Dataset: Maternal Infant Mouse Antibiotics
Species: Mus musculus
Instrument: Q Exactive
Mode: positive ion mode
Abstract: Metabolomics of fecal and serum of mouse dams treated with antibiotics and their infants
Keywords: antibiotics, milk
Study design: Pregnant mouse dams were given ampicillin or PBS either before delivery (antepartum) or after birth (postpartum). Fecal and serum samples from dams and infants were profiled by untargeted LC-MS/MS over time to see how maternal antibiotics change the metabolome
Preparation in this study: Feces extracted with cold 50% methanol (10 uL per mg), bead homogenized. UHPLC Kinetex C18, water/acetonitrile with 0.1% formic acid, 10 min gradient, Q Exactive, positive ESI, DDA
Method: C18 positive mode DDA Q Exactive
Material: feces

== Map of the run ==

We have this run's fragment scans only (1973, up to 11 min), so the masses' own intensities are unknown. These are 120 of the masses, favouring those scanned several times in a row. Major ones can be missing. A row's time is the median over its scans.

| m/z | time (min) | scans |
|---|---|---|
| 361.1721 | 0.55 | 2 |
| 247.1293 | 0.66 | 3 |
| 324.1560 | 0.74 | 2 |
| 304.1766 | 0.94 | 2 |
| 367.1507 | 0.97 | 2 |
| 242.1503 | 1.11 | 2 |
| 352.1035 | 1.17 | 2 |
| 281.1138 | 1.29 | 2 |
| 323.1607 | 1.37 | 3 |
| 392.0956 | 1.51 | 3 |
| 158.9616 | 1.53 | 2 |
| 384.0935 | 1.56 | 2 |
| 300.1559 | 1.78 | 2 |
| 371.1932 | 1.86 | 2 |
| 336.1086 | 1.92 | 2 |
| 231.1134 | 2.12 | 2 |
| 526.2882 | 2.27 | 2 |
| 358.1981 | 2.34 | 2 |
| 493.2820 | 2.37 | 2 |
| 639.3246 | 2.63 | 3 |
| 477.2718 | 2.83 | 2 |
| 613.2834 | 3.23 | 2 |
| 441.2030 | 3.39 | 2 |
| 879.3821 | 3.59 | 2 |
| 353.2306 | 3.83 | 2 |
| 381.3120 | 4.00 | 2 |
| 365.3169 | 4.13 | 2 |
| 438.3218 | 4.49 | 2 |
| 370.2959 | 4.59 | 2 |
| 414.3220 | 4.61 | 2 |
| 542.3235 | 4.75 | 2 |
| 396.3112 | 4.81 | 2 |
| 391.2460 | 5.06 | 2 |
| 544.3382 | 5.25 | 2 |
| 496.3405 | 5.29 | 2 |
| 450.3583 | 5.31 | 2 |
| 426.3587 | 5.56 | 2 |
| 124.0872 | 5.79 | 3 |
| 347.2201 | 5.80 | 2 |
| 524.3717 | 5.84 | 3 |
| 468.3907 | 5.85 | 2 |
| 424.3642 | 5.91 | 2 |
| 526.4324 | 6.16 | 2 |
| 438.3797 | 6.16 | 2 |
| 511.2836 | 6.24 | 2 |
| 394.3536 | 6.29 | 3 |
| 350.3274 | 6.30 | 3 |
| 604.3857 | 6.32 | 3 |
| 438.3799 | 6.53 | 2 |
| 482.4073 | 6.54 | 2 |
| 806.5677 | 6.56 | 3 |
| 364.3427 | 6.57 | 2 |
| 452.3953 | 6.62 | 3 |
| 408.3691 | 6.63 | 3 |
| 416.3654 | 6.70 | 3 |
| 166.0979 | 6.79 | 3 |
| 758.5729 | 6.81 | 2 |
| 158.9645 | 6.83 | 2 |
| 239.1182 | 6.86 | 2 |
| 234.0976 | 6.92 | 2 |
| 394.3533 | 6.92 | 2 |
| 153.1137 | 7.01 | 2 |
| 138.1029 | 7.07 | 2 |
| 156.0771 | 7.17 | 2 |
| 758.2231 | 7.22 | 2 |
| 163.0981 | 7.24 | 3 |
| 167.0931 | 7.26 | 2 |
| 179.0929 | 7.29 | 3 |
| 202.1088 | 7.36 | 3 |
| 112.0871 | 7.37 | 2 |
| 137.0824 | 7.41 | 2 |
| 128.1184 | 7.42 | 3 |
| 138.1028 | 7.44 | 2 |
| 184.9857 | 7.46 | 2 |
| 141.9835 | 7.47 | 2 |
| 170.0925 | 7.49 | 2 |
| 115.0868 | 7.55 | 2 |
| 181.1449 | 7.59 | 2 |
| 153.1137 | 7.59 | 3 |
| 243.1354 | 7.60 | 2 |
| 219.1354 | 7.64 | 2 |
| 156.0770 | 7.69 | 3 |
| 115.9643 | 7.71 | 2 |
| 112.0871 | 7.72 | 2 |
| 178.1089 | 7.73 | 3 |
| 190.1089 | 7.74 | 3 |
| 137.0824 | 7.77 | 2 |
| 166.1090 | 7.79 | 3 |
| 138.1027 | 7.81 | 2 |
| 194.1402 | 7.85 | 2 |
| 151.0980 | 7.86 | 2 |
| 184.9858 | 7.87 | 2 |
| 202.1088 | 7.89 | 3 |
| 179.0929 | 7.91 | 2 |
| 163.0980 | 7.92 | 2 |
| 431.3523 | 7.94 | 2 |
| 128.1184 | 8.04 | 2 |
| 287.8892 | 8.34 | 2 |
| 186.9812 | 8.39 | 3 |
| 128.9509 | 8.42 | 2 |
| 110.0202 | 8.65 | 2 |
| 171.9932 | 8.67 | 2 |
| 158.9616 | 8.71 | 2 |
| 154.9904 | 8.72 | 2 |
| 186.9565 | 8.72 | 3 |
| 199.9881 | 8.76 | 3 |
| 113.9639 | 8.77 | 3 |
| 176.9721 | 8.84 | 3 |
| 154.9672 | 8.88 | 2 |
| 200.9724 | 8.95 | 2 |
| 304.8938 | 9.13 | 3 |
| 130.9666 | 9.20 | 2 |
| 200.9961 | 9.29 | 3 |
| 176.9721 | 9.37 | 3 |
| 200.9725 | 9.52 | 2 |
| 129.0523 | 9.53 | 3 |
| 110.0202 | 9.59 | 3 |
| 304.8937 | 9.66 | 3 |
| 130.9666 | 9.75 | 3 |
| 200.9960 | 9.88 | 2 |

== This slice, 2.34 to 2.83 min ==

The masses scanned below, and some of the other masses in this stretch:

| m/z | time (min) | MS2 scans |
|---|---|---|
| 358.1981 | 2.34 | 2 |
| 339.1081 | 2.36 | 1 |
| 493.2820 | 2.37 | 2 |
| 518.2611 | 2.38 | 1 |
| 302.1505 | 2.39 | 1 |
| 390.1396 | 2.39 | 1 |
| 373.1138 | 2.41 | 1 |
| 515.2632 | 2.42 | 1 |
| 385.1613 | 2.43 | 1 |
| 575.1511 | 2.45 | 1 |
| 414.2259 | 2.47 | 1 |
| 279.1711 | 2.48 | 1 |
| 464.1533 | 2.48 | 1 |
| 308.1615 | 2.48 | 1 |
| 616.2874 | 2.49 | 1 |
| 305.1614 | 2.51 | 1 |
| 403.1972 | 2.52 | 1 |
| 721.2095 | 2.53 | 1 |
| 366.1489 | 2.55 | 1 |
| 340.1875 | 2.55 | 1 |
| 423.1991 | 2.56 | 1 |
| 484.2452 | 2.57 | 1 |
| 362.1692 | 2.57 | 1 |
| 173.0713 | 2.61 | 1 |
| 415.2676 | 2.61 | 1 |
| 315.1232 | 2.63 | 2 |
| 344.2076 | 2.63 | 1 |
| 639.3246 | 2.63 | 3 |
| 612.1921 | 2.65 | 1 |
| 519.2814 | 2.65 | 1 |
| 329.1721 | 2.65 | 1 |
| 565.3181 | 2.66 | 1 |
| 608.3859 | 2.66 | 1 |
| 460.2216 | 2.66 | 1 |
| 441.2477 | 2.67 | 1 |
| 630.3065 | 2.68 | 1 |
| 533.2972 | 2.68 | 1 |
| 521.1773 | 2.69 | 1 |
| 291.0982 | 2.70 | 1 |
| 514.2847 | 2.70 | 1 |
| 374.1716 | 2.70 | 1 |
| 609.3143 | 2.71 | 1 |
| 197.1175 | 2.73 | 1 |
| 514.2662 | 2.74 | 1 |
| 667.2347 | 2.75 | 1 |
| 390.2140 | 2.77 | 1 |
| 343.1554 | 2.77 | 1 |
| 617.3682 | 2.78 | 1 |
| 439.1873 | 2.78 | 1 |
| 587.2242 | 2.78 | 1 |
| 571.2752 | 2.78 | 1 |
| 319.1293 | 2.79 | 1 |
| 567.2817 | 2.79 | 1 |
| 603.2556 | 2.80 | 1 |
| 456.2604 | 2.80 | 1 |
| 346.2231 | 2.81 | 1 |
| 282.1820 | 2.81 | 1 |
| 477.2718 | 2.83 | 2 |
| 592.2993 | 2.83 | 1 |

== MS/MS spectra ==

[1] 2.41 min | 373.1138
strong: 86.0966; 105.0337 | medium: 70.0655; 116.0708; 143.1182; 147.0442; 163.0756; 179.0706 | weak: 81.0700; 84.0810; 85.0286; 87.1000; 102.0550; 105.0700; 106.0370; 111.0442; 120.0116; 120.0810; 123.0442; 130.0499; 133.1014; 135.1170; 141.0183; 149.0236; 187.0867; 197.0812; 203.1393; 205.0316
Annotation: Fragments with one fitting formula: 143.1182 C7H15N2O+, 141.0183 C6H5O4+, 133.1014 C10H13+, 123.0442 C7H7O2+, 120.0810 C8H10N+, 116.0708 C5H10NO2+, 111.0442 C6H7O2+, 105.0700 C8H9+, 102.0550 C4H8NO2+, 86.0966 C5H12N+, 85.0286 C4H5O2+, 84.0810 C5H10N+, 70.0655 C4H8N+.

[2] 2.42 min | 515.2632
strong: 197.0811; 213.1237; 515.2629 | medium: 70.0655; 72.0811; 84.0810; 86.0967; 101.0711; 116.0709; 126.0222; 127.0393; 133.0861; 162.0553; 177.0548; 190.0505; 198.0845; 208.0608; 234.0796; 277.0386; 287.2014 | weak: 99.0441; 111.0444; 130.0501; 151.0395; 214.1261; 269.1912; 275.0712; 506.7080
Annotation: Tentatively O=C1C2c3cc(ccc3OC2c2ccc(O)cc2)C2CC(O)=NCCCN1CCCCNCCCN2 or a related isomer (C28H36N4O4, [M+Na]+). Class: 2-arylbenzofuran flavonoids. This ion alone may not settle the call.
Assigned peaks:
- 70.0655 C4H8N+
- 72.0811 C4H10N+
- 84.0810 C5H10N+
- 86.0967 C5H12N+
- 99.0441 C5H7O2+
- 101.0711 C4H9N2O+
- 111.0444 C6H7O2+
- 116.0709 C5H10NO2+
- 127.0393 C6H7O3+
- 130.0501 C5H8NO3+
- 151.0395 C8H7O3+
- 162.0553 C9H8NO2+
- 177.0548 C10H9O3+
- 190.0505 C10H8NO3+
- 208.0608 C10H10NO4+
- 213.1237 C10H17N2O3+
- 234.0796 C15H10N2O+•
- 269.1912 C19H25O+
- 275.0712 C18H11O3+
- 287.2014 C19H27O2+
- 515.2629 precursor

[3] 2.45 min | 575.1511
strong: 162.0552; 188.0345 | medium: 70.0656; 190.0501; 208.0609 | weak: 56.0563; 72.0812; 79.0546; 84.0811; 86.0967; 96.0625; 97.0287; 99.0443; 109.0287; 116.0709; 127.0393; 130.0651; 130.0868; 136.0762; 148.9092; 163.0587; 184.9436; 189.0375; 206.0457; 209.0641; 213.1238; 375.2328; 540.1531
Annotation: Fragments with one fitting formula: 136.0762 C8H10NO+, 127.0393 C6H7O3+, 116.0709 C5H10NO2+, 109.0287 C6H5O2+, 97.0287 C5H5O2+, 86.0967 C5H12N+, 72.0812 C4H10N+, 70.0656 C4H8N+.

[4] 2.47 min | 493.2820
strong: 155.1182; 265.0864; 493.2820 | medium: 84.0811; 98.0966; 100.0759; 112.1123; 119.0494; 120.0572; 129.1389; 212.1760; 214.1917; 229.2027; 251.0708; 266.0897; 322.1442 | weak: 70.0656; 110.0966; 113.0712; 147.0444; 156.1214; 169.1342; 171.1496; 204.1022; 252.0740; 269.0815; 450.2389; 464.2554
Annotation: Appears at about the same time as scan 2, and together they fit one molecule, C28H36N4O4, as [M+Na]+ there and [M+H]+ here. Tentatively O=C1C2c3cc(ccc3OC2c2ccc(O)cc2)C2CC(O)=NCCCN1CCCCNCCCN2 or a related isomer (C28H36N4O4, [M+H]+). Class: 2-arylbenzofuran flavonoids.
Ranked candidates for C28H36N4O4 [M+H]+:
- O=C1C2c3cc(ccc3OC2c2ccc(O)cc2)C2CC(O)=NCCCN1CCCCNCCCN2, p=37%
- O=C1CC2NCCCCNCCCN(CCCN1)C(=O)C1c3cc2ccc3OC1c1ccc(O)cc1, p=8%
- O=C1CC2NCCCNCCCCN(CCCN1)C(=O)C=Cc1ccc(O)c(c1)Oc1ccc2cc1, p=8%
- O=C1CC2NCCCNCCCCN(CCCN1)C(=O)C1c3c(cccc32)OC1c1ccc(O)cc1, p=6%
- other, p=41%
Assigned peaks:
- 70.0656 C4H8N+
- 84.0811 C5H10N+
- 98.0966 C6H12N+
- 100.0759 C5H10NO+
- 110.0966 C7H12N+
- 112.1123 C7H14N+
- 113.0712 C5H9N2O+
- 119.0494 C8H7O+
- 120.0572 C8H8O+•
- 129.1389 C7H17N2+
- 147.0444 C9H7O2+
- 155.1182 C8H15N2O+
- 169.1342 C9H17N2O+
- 171.1496 C9H19N2O+
- 204.1022 C12H14NO2+
- 212.1760 C11H22N3O+
- 214.1917 C11H24N3O+
- 229.2027 C11H25N4O+
- 251.0708 C16H11O3+
- 265.0864 C17H13O3+
- 269.0815 C16H13O4+
- 322.1442 C20H20NO3+
- 450.2389 C26H32N3O4+
- 464.2554 C27H34N3O4+
- 493.2820 precursor

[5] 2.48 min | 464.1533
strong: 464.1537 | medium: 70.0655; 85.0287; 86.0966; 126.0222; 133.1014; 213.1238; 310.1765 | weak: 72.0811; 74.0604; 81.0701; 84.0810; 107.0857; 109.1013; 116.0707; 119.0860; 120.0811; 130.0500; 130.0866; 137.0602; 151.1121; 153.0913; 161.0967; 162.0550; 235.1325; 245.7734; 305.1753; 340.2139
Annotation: Fragments with one fitting formula: 153.0913 C9H13O2+, 151.1121 C10H15O+, 137.0602 C8H9O2+, 133.1014 C10H13+, 130.0866 C6H12NO2+, 130.0500 C5H8NO3+, 120.0811 C8H10N+, 119.0860 C9H11+, 116.0707 C5H10NO2+, 109.1013 C8H13+, 107.0857 C8H11+, 86.0966 C5H12N+, 85.0287 C4H5O2+, 84.0810 C5H10N+, 81.0701 C6H9+, 74.0604 C3H8NO+, 72.0811 C4H10N+, 70.0655 C4H8N+. Candidate ion formulas, none certain: C26H26NO5S+, score 0.46; C18H30N3O7S2+, score 0.17.

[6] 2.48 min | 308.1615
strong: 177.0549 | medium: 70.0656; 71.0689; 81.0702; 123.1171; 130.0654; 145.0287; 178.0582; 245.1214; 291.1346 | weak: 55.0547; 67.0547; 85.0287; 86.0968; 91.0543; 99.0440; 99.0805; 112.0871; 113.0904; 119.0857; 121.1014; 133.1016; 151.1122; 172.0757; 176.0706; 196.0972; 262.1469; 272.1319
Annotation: Ion C15H22N3O4+, likely [M+H]+ of C15H21N3O4; structure open.
Ranked candidates for C15H21N3O4 [M+H]+:
- COc1cc(C=CC(=O)NCCCCNC(N)=O)ccc1O, p=47%
- other, p=53%
Assigned peaks:
- 67.0547 C5H7+
- 70.0656 C4H8N+
- 81.0702 C6H9+
- 112.0871 C5H10N3+
- 121.1014 C9H13+
- 123.1171 C9H15+
- 130.0654 C9H8N+
- 133.1016 C10H13+
- 145.0287 C9H5O2+
- 176.0706 C10H10NO2+
- 177.0549 C10H9O3+
- 291.1346 C15H19N2O4+

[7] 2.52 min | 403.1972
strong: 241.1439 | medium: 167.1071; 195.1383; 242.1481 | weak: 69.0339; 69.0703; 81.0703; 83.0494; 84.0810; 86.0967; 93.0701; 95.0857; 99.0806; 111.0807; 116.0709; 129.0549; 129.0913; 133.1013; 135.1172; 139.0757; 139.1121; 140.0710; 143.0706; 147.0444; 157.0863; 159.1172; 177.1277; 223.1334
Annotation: Ion C19H31O9+, likely [M+H]+ of C19H30O9; structure open.
Assigned peaks:
- 69.0339 C4H5O+
- 83.0494 C5H7O+
- 95.0857 C7H11+
- 111.0807 C7H11O+
- 129.0549 C6H9O3+
- 129.0913 C7H13O2+
- 143.0706 C7H11O3+
- 157.0863 C8H13O3+
- 167.1071 C10H15O2+
- 177.1277 C12H17O+
- 195.1383 C12H19O2+
- 223.1334 C13H19O3+
- 241.1439 C13H21O4+

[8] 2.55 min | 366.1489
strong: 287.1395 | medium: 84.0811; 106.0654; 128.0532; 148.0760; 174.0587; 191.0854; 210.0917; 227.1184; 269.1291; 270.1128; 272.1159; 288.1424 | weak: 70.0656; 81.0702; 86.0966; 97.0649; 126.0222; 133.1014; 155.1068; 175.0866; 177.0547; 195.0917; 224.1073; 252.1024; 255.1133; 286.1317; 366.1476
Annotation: Ion C17H24N3O4S+, likely [M+H]+ of C17H23N3O4S; structure open.
Ranked candidates for C17H23N3O4S [M+H]+:
- CC(=O)NC(C(=O)NCC1NC(C(=O)O)C(C)(C)S1)c1ccccc1 (in silico), p=15%
- CC(=O)C(NC(=O)C(N)c1ccccc1)C1NC(C(=O)O)C(C)(C)S1, p=9%
- other, p=76%
Assigned peaks:
- 70.0656 C4H8N+
- 81.0702 C6H9+
- 84.0811 C5H10N+
- 86.0966 C5H12N+
- 97.0649 C6H9O+
- 106.0654 C7H8N+
- 126.0222 C2H8NO3S+
- 128.0532 C6H10NS+
- 133.1014 C10H13+
- 148.0760 C9H10NO+
- 155.1068 C9H15O2+
- 174.0587 C7H12NO2S+
- 175.0866 C10H11N2O+
- 177.0547 C10H9O3+
- 195.0917 C13H11N2+
- 227.1184 C14H15N2O+
- 255.1133 C15H15N2O2+
- 269.1291 C16H17N2O2+
- 270.1128 C16H16NO3+
- 272.1159 C15H16N2O3+•
- 287.1395 C16H19N2O3+
- 366.1476 precursor

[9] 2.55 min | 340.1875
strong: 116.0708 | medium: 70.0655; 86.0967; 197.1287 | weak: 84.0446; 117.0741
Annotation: Tentatively CCC(C)C(NC(=O)C1CCC(=O)N1)C(=O)N1CCCC1C(=O)O or a related isomer (C16H25N3O5, [M+H]+).
Assigned peaks:
- 70.0655 C4H8N+
- 84.0446 C4H6NO+
- 86.0967 C5H12N+
- 116.0708 C5H10NO2+
- 197.1287 C10H17N2O2+

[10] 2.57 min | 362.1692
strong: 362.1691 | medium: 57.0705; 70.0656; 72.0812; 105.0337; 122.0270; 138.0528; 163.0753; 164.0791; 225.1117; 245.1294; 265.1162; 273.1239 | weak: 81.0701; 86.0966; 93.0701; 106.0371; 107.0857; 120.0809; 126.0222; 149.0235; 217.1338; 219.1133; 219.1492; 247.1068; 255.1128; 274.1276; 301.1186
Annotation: Comes out with scan 9, and the two masses fit one molecule, C16H25N3O5, as [M+H]+ there and [M+Na]+ here. Tentatively CCC(C)C(NC(=O)C1CCC(=O)N1)C(=O)N1CCCC1C(=O)O or a related isomer (C16H25N3O5, [M+Na]+). This ion alone may not settle the call.
Assigned peaks:
- 57.0705 C4H9+
- 70.0656 C4H8N+
- 72.0812 C4H10N+
- 81.0701 C6H9+
- 86.0966 C5H12N+
- 93.0701 C7H9+
- 105.0337 C7H5O+
- 107.0857 C8H11+
- 120.0809 C8H10N+
- 138.0528 C5H9NNaO2+
- 149.0235 C8H5O3+
- 163.0753 C10H11O2+
- 164.0791 C6H11N3NaO+
- 217.1338 C13H17N2O+
- 219.1133 C12H15N2O2+
- 219.1492 C13H19N2O+
- 225.1117 C12H17O4+
- 245.1294 C14H17N2O2+
- 247.1068 C11H16N2NaO3+
- 255.1128 C15H15N2O2+
- 265.1162 C11H18N2NaO4+
- 273.1239 C15H17N2O3+
- 362.1691 precursor

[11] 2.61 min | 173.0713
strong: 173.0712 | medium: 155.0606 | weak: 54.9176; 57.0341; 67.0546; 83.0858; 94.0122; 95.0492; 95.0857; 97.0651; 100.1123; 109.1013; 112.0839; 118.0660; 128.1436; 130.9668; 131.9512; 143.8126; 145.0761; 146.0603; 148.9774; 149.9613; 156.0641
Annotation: Best ion formula, uncertain: C10H9N2O+. This scan alone may not settle the call.
Assigned peaks:
- 145.0761 C9H9N2+
- 146.0603 C9H8NO+
- 155.0606 C10H7N2+
- 173.0712 precursor

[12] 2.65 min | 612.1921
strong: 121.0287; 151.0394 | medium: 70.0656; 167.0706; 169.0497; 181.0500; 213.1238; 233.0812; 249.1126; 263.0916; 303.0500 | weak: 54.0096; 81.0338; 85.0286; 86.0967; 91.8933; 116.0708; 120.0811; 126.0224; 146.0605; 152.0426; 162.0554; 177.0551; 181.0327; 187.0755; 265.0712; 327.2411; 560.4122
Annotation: Fragments with one fitting formula: 169.0497 C8H9O4+, 167.0706 C9H11O3+, 116.0708 C5H10NO2+, 86.0967 C5H12N+, 85.0286 C4H5O2+, 81.0338 C5H5O+, 70.0656 C4H8N+.

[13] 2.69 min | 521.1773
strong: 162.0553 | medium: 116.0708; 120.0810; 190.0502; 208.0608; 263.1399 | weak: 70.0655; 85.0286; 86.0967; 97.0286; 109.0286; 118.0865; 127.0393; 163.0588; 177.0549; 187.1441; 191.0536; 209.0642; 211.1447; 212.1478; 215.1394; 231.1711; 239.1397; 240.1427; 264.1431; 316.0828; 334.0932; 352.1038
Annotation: Best ion formula, uncertain: C24H29N2O11+. This ion alone may not settle the call.
Assigned peaks:
- 70.0655 C4H8N+
- 86.0967 C5H12N+
- 109.0286 C6H5O2+
- 116.0708 C5H10NO2+
- 120.0810 C8H10N+
- 162.0553 C9H8NO2+
- 177.0549 C10H9O3+
- 187.1441 C9H19N2O2+
- 190.0502 C10H8NO3+
- 208.0608 C10H10NO4+
- 211.1447 C11H19N2O2+
- 263.1399 C14H19N2O3+
- 334.0932 C16H16NO7+

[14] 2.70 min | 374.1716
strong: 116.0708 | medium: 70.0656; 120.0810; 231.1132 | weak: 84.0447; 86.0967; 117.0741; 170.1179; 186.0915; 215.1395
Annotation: Tentatively O=C1CCC(C(=O)NC(Cc2ccccc2)C(=O)N2CCCC2C(=O)O)N1 or a related isomer (C19H23N3O5, [M+H]+).
Assigned peaks:
- 70.0656 C4H8N+
- 86.0967 C5H12N+
- 116.0708 C5H10NO2+
- 120.0810 C8H10N+
- 215.1395 C10H19N2O3+
- 231.1132 C13H15N2O2+

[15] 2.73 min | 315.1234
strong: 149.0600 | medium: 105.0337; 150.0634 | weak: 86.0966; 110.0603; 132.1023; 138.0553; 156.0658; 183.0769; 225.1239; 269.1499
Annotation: [M+H]+ of C18H18O5; best candidate, uncertain: Diethylene glycol dibenzoate, O=C(OCCOCCOC(=O)c1ccccc1)c1ccccc1.
Ranked candidates for C18H18O5 [M+H]+:
- Diethylene glycol dibenzoate, O=C(OCCOCCOC(=O)c1ccccc1)c1ccccc1, p=56%
- other, p=44%
Assigned peaks:
- 105.0337 C7H5O+
- 149.0600 C9H9O2+

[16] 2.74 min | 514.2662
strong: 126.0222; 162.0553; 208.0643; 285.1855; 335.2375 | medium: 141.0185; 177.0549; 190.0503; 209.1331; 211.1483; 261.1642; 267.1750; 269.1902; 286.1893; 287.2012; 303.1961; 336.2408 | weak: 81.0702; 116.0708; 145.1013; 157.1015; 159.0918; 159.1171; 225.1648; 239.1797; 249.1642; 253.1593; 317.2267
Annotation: Best ion formula, uncertain: C26H36N5O6+. This ion alone may not settle the call.
Assigned peaks:
- 81.0702 C6H9+
- 116.0708 C5H10NO2+
- 141.0185 C6H5O4+
- 145.1013 C11H13+
- 157.1015 C12H13+
- 159.0918 C10H11N2+
- 159.1171 C12H15+
- 162.0553 C9H8NO2+
- 177.0549 C10H9O3+
- 190.0503 C10H8NO3+
- 208.0643 C13H8N2O+•
- 209.1331 C16H17+
- 211.1483 C16H19+
- 225.1648 C17H21+
- 239.1797 C18H23+
- 249.1642 C19H21+
- 253.1593 C18H21O+
- 261.1642 C20H21+
- 267.1750 C19H23O+
- 269.1902 C19H25O+
- 285.1855 C19H25O2+
- 287.2012 C19H27O2+
- 303.1961 C19H27O3+

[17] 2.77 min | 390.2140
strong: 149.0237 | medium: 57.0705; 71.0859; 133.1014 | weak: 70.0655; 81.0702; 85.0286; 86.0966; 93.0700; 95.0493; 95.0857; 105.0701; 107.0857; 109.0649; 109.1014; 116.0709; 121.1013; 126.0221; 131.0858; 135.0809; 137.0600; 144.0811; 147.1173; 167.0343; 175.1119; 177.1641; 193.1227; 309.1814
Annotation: Fragments with one fitting formula: 147.1173 C11H15+, 144.0811 C10H10N+, 133.1014 C10H13+, 131.0858 C10H11+, 121.1013 C9H13+, 109.1014 C8H13+, 81.0702 C6H9+, 71.0859 C5H11+, 57.0705 C4H9+.

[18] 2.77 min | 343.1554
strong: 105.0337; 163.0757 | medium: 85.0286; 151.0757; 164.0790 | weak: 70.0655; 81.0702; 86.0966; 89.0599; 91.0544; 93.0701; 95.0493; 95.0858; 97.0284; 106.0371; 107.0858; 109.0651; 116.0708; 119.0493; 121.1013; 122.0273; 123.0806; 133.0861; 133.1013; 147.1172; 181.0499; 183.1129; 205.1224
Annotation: [M+H]+ of C20H22O5; best candidate, uncertain: Di(propylene glycol) dibenzoate, CC(COCC(C)OC(=O)c1ccccc1)OC(=O)c1ccccc1. Class: Benzene and substituted derivatives.
Ranked candidates for C20H22O5 [M+H]+:
- Di(propylene glycol) dibenzoate, CC(COCC(C)OC(=O)c1ccccc1)OC(=O)c1ccccc1, p=57%
- 2-(2-benzoyloxypropoxy)propyl benzoate, CC(COC(=O)c1ccccc1)OCC(C)OC(=O)c1ccccc1, p=11%
- 3-(3-benzoyloxypropoxy)propyl benzoate, O=C(OCCCOCCCOC(=O)c1ccccc1)c1ccccc1, p=10%
- 2-(1-benzoyloxypropan-2-yloxy)propyl benzoate, CC(COC(=O)c1ccccc1)OC(C)COC(=O)c1ccccc1, p=9%
- other, p=13%
Assigned peaks:
- 85.0286 C4H5O2+
- 95.0858 C7H11+
- 105.0337 C7H5O+
- 151.0757 C9H11O2+
- 163.0757 C10H11O2+

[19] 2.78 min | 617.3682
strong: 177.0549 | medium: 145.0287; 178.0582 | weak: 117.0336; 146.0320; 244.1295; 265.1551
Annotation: The ion is C31H49N6O7+. Class: Polypeptides. This scan alone may not settle the call.
Assigned peaks:
- 145.0287 C9H5O2+
- 177.0549 C10H9O3+
- 244.1295 C10H18N3O4+
- 265.1551 C14H21N2O3+

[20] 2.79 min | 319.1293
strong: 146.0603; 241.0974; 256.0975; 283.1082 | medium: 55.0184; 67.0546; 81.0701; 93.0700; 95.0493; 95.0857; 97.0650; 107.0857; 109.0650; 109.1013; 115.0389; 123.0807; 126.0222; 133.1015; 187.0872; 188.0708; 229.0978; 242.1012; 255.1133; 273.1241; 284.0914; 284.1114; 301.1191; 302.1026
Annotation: Ion C16H19N2O5+, likely [M+H]+ of C16H18N2O5; structure open.
Ranked candidates for C16H18N2O5 [M+H]+:
- C=CC1=C(C)C(=CC2=C(C)C(O)(CCC(=O)O)C(=O)N2)NC1=O (in silico), p=4%
- CC12CCC(C(=O)Nc3ccccc3[N+](=O)[O-])(OC1=O)C2(C)C, p=4%
- COC(=O)CCC(=O)NC(Cc1c[nH]c2ccccc12)C(=O)O, p=4%
- other, p=88%
Assigned peaks:
- 55.0184 C3H3O+
- 67.0546 C5H7+
- 81.0701 C6H9+
- 93.0700 C7H9+
- 95.0493 C6H7O+
- 95.0857 C7H11+
- 97.0650 C6H9O+
- 107.0857 C8H11+
- 109.0650 C7H9O+
- 109.1013 C8H13+
- 115.0389 C5H7O3+
- 123.0807 C8H11O+
- 133.1015 C10H13+
- 146.0603 C9H8NO+
- 187.0872 C11H11N2O+
- 188.0708 C11H10NO2+
- 229.0978 C13H13N2O2+
- 241.0974 C14H13N2O2+
- 255.1133 C15H15N2O2+
- 256.0975 C15H14NO3+
- 273.1241 C15H17N2O3+
- 283.1082 C16H15N2O3+
- 284.0914 C16H14NO4+
- 301.1191 C16H17N2O4+
- 302.1026 C16H16NO5+

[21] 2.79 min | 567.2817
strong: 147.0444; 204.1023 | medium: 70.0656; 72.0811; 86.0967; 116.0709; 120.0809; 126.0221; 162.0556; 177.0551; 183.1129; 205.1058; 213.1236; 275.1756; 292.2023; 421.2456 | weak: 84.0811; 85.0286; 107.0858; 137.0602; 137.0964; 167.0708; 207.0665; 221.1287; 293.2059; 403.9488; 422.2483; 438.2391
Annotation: Fragments with one fitting formula: 167.0708 C9H11O3+, 137.0964 C9H13O+, 137.0602 C8H9O2+, 120.0809 C8H10N+, 116.0709 C5H10NO2+, 107.0858 C8H11+, 86.0967 C5H12N+, 85.0286 C4H5O2+, 84.0811 C5H10N+, 72.0811 C4H10N+, 70.0656 C4H8N+.

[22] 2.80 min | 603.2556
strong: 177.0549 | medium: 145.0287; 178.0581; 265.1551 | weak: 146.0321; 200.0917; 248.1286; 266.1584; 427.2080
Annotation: The ion is C30H39N2O11+.
Assigned peaks:
- 145.0287 C9H5O2+
- 177.0549 C10H9O3+
- 265.1551 C14H21N2O3+

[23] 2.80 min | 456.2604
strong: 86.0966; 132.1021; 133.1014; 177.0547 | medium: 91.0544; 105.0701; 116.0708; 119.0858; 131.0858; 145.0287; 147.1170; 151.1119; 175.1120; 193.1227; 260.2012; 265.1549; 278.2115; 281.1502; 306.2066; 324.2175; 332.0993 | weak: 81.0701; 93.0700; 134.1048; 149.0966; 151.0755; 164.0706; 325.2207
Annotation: Ion C23H38NO8+, likely [M+H]+ of C23H37NO8; structure open. Class: Carboxylic acids and derivatives.
Ranked candidates for C23H37NO8 [M+H]+:
- CCC=CCC1C(=O)CCC1CC(=O)NC(C(=O)OC1OCC(O)C(O)C1O)C(C)CC (in silico), p=15%
- other, p=85%
Assigned peaks:
- 81.0701 C6H9+
- 86.0966 C5H12N+
- 91.0544 C7H7+
- 93.0700 C7H9+
- 105.0701 C8H9+
- 116.0708 C5H10NO2+
- 119.0858 C9H11+
- 131.0858 C10H11+
- 132.1021 C6H14NO2+
- 133.1014 C10H13+
- 145.0287 C9H5O2+
- 147.1170 C11H15+
- 149.0966 C10H13O+
- 151.0755 C9H11O2+
- 151.1119 C10H15O+
- 164.0706 C9H10NO2+
- 175.1120 C12H15O+
- 177.0547 C10H9O3+
- 193.1227 C12H17O2+
- 260.2012 C17H26NO+
- 278.2115 C17H28NO2+
- 306.2066 C18H28NO3+
- 324.2175 C18H30NO4+

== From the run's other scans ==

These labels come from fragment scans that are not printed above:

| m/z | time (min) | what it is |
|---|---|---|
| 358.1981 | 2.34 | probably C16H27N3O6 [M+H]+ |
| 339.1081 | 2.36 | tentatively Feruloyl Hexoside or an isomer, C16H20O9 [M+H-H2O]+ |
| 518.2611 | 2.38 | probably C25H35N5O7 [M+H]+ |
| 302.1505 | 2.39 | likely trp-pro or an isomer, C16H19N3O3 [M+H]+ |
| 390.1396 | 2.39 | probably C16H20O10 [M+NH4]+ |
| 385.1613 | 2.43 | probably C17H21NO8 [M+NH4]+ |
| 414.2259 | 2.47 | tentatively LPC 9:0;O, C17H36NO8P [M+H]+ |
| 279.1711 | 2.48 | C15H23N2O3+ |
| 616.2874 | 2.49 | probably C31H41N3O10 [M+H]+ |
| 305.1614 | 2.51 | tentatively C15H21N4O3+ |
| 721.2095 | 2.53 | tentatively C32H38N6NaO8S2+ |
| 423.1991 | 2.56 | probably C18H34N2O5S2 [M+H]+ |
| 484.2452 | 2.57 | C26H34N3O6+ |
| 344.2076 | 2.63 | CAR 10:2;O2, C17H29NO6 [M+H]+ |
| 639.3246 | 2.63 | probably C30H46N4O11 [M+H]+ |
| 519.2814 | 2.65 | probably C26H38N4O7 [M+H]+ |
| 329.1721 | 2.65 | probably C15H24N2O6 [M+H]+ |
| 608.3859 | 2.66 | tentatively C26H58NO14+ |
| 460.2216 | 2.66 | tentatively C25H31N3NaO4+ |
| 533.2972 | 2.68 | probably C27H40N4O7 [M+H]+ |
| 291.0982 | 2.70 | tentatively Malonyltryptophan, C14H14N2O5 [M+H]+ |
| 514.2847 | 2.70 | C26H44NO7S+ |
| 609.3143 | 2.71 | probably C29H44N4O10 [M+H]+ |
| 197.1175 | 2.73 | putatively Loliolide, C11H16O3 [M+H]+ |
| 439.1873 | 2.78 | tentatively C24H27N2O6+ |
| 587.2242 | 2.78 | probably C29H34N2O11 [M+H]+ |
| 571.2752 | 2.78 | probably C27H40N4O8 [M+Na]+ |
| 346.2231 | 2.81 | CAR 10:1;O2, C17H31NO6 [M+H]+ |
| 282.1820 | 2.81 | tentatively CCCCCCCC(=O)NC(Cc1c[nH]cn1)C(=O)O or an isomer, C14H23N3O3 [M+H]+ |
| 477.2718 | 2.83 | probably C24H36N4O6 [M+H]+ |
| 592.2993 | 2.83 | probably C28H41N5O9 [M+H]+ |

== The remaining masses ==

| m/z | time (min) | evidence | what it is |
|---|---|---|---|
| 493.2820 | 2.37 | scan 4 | tentatively O=C1C2c3cc(ccc3OC2c2ccc(O)cc2)C2CC(O)=NCCCN1CCCCNCCCN2 or an isomer, C28H36N4O4 [M+H]+ |
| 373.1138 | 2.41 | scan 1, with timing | probably [M+H]+ of the molecule that gives 390.1396 (C16H20O10) |
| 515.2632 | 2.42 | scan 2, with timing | probably [M+Na]+ of the molecule that gives 493.2820 (C28H36N4O4) |
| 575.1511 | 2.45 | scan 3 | unlabelled |
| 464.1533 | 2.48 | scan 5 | unlabelled |
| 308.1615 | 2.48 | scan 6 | probably C15H21N3O4 [M+H]+ |
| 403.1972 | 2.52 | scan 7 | probably C19H30O9 [M+H]+ |
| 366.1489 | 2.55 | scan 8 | probably C17H23N3O4S [M+H]+ |
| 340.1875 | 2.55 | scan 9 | tentatively CCC(C)C(NC(=O)C1CCC(=O)N1)C(=O)N1CCCC1C(=O)O or an isomer, C16H25N3O5 [M+H]+ |
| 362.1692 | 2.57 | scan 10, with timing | probably [M+Na]+ of the molecule that gives 340.1875 (tentatively CCC(C)C(NC(=O)C1CCC(=O)N1)C(=O)N1CCCC1C(=O)O or an isomer) |
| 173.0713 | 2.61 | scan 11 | tentatively C10H9N2O+ |
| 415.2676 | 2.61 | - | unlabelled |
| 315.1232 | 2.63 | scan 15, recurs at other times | tentatively Diethylene glycol dibenzoate, C18H18O5 [M+H]+, usually a lab contaminant (perhaps background, or a peak's tail) |
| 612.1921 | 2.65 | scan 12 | unlabelled |
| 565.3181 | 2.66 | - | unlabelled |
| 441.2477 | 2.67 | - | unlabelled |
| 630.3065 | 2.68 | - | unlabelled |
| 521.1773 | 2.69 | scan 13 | tentatively C24H29N2O11+ |
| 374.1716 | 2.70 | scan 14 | tentatively O=C1CCC(C(=O)NC(Cc2ccccc2)C(=O)N2CCCC2C(=O)O)N1 or an isomer, C19H23N3O5 [M+H]+ |
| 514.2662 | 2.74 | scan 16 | tentatively C26H36N5O6+ |
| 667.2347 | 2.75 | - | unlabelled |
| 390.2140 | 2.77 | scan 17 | unlabelled |
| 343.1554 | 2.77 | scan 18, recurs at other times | tentatively Di(propylene glycol) dibenzoate, C20H22O5 [M+H]+, usually a lab contaminant (perhaps background, or a peak's tail) |
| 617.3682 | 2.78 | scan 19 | probably C31H49N6O7+ |
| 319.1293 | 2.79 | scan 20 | probably C16H18N2O5 [M+H]+ |
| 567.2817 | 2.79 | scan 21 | unlabelled |
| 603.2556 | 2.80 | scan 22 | C30H39N2O11+ |
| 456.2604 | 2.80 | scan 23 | probably C23H37NO8 [M+H]+ |

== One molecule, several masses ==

- At 2.37 min, 2 masses probably come from one molecule, tentatively O=C1C2c3cc(ccc3OC2c2ccc(O)cc2)C2CC(O)=NCCCN1CCCCNCCCN2 or an isomer (C28H36N4O4): 493.2820 [M+H]+ and 515.2632 [M+Na]+.
- At 2.39 min, 2 masses probably come from one molecule, C16H20O10: 390.1396 [M+NH4]+ and 373.1138 [M+H]+.
- At 2.55 min, 2 masses probably come from one molecule, tentatively CCC(C)C(NC(=O)C1CCC(=O)N1)C(=O)N1CCCC1C(=O)O or an isomer (C16H25N3O5): 340.1875 [M+H]+ and 362.1692 [M+Na]+.